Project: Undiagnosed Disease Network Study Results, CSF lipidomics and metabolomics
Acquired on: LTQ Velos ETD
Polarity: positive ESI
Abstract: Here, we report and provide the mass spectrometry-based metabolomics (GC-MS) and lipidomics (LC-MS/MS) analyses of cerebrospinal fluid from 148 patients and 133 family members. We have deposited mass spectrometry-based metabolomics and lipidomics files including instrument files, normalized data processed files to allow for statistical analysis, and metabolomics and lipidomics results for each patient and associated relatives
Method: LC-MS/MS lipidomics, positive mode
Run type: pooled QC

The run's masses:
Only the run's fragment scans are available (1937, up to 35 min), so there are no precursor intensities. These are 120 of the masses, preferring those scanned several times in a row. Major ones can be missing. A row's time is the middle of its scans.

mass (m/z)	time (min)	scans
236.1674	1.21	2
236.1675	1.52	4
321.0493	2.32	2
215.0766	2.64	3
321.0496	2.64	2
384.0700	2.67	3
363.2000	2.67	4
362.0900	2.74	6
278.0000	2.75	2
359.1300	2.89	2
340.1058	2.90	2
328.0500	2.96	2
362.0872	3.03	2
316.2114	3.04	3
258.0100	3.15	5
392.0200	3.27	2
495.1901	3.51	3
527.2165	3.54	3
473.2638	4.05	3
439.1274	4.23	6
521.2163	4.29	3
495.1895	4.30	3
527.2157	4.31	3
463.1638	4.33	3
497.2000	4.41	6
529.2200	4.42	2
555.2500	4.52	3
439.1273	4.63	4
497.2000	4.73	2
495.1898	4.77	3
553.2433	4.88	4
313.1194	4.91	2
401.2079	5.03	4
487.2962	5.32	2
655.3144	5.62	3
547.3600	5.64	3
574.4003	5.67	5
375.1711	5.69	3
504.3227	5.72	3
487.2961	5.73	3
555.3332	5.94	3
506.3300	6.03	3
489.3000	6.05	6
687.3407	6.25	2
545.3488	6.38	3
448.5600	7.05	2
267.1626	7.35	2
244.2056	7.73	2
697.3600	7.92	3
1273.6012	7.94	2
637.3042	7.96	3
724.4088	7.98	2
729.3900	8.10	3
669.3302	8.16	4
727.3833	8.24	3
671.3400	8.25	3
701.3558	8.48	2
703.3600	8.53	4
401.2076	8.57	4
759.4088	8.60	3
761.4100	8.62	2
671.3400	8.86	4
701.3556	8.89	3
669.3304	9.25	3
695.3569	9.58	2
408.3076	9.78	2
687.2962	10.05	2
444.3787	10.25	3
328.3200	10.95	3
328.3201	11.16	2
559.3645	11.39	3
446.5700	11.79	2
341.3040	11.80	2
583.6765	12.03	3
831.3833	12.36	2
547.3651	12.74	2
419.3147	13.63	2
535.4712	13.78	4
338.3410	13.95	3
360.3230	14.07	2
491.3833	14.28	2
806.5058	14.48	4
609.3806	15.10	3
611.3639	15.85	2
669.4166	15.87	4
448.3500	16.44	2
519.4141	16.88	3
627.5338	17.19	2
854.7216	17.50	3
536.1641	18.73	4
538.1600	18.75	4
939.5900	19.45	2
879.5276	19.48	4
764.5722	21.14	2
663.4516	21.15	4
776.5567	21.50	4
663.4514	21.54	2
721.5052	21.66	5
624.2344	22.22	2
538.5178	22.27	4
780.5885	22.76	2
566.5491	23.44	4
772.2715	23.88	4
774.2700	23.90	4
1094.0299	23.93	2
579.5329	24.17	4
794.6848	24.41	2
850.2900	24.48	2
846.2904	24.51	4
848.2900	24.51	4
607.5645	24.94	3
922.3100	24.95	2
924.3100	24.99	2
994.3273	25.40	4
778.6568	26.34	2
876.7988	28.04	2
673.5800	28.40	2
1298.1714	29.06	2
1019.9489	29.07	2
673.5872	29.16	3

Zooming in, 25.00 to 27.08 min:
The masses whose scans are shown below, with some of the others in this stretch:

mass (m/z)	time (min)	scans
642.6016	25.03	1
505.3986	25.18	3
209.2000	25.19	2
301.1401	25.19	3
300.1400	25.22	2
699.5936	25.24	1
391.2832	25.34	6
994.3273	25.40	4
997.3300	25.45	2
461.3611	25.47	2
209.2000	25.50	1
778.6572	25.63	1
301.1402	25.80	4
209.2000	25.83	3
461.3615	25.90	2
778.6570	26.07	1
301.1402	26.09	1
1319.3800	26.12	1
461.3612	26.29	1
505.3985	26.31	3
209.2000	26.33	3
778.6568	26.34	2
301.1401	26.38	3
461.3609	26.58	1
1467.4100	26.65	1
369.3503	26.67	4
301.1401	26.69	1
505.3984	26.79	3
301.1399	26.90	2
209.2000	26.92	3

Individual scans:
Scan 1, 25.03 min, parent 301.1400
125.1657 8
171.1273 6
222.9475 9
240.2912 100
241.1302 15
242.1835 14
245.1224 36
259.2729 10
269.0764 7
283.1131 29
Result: Ion formula C16H22NaO4+; adduct and structure open. Another ion of the same compound would help confirm this.

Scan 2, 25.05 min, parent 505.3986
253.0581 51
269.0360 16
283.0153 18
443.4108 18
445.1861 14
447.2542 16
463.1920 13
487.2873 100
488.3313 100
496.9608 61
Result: Best ion formula, uncertain: C30H53N2O4+. This scan alone may not settle the call.

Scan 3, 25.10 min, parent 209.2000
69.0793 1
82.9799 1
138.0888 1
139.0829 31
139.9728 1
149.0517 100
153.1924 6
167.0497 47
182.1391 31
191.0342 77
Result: Best ion formula, uncertain: C13H25N2+. This scan alone may not settle the call. Some main peaks are unassigned, so the spectrum may be mixed.

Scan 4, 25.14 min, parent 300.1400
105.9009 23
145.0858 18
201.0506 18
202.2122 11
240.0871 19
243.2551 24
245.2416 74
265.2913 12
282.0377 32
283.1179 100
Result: Small ions: 145.0858 C7H13O3+.

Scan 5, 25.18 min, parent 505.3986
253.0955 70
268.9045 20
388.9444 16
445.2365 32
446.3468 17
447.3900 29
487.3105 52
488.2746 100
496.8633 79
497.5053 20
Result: Best ion formula, uncertain: C30H53N2O4+. This scan alone may not settle the call. Some main peaks are unassigned, so the spectrum may be mixed.

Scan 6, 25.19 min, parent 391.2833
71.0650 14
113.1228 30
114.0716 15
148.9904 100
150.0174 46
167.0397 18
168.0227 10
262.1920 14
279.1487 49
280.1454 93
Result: Best ion formula, uncertain: C24H39O4+. This scan alone may not settle the call. Some main peaks are unassigned, so the spectrum may be mixed.

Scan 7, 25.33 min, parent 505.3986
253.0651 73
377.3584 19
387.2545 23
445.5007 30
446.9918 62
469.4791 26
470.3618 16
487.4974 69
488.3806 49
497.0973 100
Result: Best ion formula, uncertain: C30H53N2O4+. This scan alone may not settle the call. Some main peaks are unassigned, so the spectrum may be mixed.

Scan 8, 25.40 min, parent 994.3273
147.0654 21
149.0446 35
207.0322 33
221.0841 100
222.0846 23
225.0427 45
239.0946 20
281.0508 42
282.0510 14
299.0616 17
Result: Small ions: 149.0446 C5H9O5+, 147.0654 C6H11O4+.

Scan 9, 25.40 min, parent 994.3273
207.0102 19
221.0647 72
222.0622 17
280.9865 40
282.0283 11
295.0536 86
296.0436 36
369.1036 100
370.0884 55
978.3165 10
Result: Likely siloxane background ion. This scan alone may not settle the call. Estimated probability 0.93.

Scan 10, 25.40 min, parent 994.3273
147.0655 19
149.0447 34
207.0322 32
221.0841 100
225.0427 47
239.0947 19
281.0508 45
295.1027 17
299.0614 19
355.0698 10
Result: Small ions: 149.0447 C5H9O5+, 147.0655 C6H11O4+.

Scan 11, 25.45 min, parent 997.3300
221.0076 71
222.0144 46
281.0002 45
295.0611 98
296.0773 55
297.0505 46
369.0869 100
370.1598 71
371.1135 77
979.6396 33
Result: Likely siloxane background ion. This scan alone may not settle the call. Estimated probability 0.93.

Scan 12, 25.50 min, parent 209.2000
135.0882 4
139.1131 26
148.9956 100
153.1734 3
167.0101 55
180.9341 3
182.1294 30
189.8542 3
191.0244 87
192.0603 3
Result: Best ion formula, uncertain: C13H25N2+. This scan alone may not settle the call. Some main peaks are unassigned, so the spectrum may be mixed.

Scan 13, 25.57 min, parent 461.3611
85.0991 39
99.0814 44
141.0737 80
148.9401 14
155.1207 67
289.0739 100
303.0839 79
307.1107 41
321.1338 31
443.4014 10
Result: Ion formula C29H49O4+; adduct and structure open. This scan alone may not settle the call. Some main peaks are unassigned, so the spectrum may be mixed.

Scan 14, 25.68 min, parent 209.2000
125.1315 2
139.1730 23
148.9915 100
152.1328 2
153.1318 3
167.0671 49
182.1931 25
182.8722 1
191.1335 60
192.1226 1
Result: Best ion formula, uncertain: C13H25N2+. This scan alone may not settle the call. Some main peaks are unassigned, so the spectrum may be mixed.

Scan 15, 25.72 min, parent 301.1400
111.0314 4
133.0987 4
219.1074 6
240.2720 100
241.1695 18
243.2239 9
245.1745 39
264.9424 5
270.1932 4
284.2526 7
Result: Ion formula C16H22NaO4+; adduct and structure open. Another ion of the same compound would help confirm this.

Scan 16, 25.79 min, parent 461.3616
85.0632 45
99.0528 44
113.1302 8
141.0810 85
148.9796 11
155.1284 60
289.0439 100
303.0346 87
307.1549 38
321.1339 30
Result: Best ion formula, uncertain: C29H49O4+. This scan alone may not settle the call. Some main peaks are unassigned, so the spectrum may be mixed.

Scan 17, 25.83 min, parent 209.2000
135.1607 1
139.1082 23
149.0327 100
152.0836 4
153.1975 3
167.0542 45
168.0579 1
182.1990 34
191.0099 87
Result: Best ion formula, uncertain: C13H25N2+. This scan alone may not settle the call. Some main peaks are unassigned, so the spectrum may be mixed.

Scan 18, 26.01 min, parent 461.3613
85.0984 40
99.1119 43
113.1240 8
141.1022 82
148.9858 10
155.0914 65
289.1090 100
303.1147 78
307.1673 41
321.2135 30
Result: Ion formula C29H49O4+; adduct and structure open. This scan alone may not settle the call. Some main peaks are unassigned, so the spectrum may be mixed.

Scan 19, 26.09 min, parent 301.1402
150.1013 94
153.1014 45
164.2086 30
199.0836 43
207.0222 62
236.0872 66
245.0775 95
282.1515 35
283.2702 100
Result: Best ion formula, uncertain: C16H22NaO4+.

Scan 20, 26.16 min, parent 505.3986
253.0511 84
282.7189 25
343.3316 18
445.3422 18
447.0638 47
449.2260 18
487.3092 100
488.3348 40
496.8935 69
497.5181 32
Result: Best ion formula, uncertain: C30H53N2O4+. This scan alone may not settle the call.

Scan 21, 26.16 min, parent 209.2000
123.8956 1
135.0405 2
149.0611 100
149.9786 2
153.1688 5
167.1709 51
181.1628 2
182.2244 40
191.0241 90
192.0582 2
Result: Best ion formula, uncertain: C13H25N2+. This scan alone may not settle the call. Some main peaks are unassigned, so the spectrum may be mixed.

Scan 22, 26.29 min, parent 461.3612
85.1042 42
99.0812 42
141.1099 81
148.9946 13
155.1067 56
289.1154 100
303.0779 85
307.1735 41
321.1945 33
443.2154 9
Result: Best ion formula, uncertain: C29H49O4+. Another ion of the same compound would help confirm this. Some main peaks are unassigned, so the spectrum may be mixed.

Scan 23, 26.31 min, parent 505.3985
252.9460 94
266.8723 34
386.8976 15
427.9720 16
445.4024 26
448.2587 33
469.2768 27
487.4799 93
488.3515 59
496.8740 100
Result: Best ion formula, uncertain: C30H53N2O4+. This scan alone may not settle the call. Some main peaks are unassigned, so the spectrum may be mixed.

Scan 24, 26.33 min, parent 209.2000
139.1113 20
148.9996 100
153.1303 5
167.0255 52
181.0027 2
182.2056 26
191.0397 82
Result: Best ion formula, uncertain: C13H25N2+. This scan alone may not settle the call. Some main peaks are unassigned, so the spectrum may be mixed.

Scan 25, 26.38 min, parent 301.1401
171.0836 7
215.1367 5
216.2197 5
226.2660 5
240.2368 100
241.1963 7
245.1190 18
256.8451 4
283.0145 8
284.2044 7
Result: Ion formula C16H22NaO4+; adduct and structure open. Another ion of the same compound would help confirm this.

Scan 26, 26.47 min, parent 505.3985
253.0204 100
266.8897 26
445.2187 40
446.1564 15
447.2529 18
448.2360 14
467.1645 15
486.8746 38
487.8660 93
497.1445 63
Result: Best ion formula, uncertain: C30H53N2O4+. This scan alone may not settle the call. Some main peaks are unassigned, so the spectrum may be mixed.

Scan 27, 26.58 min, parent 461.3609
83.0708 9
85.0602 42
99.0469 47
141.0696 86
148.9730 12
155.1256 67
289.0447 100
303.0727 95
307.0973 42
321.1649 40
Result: Best ion formula, uncertain: C29H49O4+. This scan alone may not settle the call. Some main peaks are unassigned, so the spectrum may be mixed.

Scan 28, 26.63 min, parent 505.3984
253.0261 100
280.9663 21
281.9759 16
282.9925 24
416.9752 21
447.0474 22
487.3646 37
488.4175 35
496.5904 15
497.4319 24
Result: Best ion formula, uncertain: C30H53N2O4+. This scan alone may not settle the call.

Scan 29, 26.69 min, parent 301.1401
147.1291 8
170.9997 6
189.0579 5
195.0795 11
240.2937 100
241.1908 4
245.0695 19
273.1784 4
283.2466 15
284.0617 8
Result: Ion formula C16H22NaO4+; adduct and structure open. Another ion of the same compound would help confirm this.

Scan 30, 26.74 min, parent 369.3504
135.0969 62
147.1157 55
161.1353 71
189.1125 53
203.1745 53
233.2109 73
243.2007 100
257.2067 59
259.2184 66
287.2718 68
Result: Ion formula C27H45+; adduct and structure open. This scan alone may not settle the call. Some main peaks are unassigned, so the spectrum may be mixed.

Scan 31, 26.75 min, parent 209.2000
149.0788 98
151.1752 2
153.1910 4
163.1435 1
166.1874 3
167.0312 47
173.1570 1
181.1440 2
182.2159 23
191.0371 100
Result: Best ion formula, uncertain: C13H25N2+. This scan alone may not settle the call. Some main peaks are unassigned, so the spectrum may be mixed.

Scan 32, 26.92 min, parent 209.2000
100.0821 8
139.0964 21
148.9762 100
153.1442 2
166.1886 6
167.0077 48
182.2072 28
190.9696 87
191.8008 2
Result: Best ion formula, uncertain: C13H25N2+. This scan alone may not settle the call. Some main peaks are unassigned, so the spectrum may be mixed.

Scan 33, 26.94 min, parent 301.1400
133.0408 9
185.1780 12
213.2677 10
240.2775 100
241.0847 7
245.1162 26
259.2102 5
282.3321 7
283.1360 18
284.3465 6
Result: Best ion formula, uncertain: C16H22NaO4+. This scan alone may not settle the call.

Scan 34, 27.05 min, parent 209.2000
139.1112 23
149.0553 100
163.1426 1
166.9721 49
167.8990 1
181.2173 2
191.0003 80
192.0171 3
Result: Best ion formula, uncertain: C13H25N2+. This scan alone may not settle the call. Some main peaks are unassigned, so the spectrum may be mixed.

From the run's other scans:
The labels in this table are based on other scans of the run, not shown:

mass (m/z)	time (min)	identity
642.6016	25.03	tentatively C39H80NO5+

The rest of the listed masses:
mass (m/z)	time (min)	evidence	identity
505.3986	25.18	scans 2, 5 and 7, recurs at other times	tentatively C30H53N2O4+ (perhaps background, or a peak's tail)
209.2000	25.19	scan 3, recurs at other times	tentatively C13H25N2+ (the spectrum may be mixed) (perhaps background, or a peak's tail)
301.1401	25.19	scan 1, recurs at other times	probably C16H22NaO4+ (perhaps background, or a peak's tail)
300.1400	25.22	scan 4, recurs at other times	unknown (perhaps background, or a peak's tail)
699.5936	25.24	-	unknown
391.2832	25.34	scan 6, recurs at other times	tentatively C24H39O4+ (the spectrum may be mixed) (perhaps background, or a peak's tail)
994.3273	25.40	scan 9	probably a siloxane background ion
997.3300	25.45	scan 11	probably a siloxane background ion
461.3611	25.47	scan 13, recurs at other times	probably C29H49O4+ (the spectrum may be mixed) (perhaps background, or a peak's tail)
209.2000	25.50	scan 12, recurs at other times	tentatively C13H25N2+ (the spectrum may be mixed) (perhaps background, or a peak's tail)
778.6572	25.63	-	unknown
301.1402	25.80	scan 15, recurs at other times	probably C16H22NaO4+ (perhaps background, or a peak's tail)
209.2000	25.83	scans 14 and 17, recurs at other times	tentatively C13H25N2+ (the spectrum may be mixed) (perhaps background, or a peak's tail)
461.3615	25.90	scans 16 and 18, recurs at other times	tentatively C29H49O4+ (the spectrum may be mixed) (perhaps background, or a peak's tail)
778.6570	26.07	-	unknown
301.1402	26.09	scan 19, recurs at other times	tentatively C16H22NaO4+ (perhaps background, or a peak's tail)
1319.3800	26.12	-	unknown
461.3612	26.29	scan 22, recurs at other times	tentatively C29H49O4+ (the spectrum may be mixed) (perhaps background, or a peak's tail)
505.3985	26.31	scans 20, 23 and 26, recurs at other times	tentatively C30H53N2O4+ (perhaps background, or a peak's tail)
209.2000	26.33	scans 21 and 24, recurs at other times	tentatively C13H25N2+ (the spectrum may be mixed) (perhaps background, or a peak's tail)
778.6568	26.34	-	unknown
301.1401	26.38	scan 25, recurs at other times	probably C16H22NaO4+ (perhaps background, or a peak's tail)
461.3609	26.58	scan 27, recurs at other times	tentatively C29H49O4+ (the spectrum may be mixed) (perhaps background, or a peak's tail)
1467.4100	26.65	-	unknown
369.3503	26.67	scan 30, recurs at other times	probably C27H45+ (the spectrum may be mixed) (perhaps background, or a peak's tail)
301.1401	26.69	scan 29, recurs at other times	probably C16H22NaO4+ (perhaps background, or a peak's tail)
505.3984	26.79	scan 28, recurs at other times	tentatively C30H53N2O4+ (perhaps background, or a peak's tail)
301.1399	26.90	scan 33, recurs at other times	tentatively C16H22NaO4+ (perhaps background, or a peak's tail)
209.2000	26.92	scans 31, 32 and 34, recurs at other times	tentatively C13H25N2+ (the spectrum may be mixed) (perhaps background, or a peak's tail)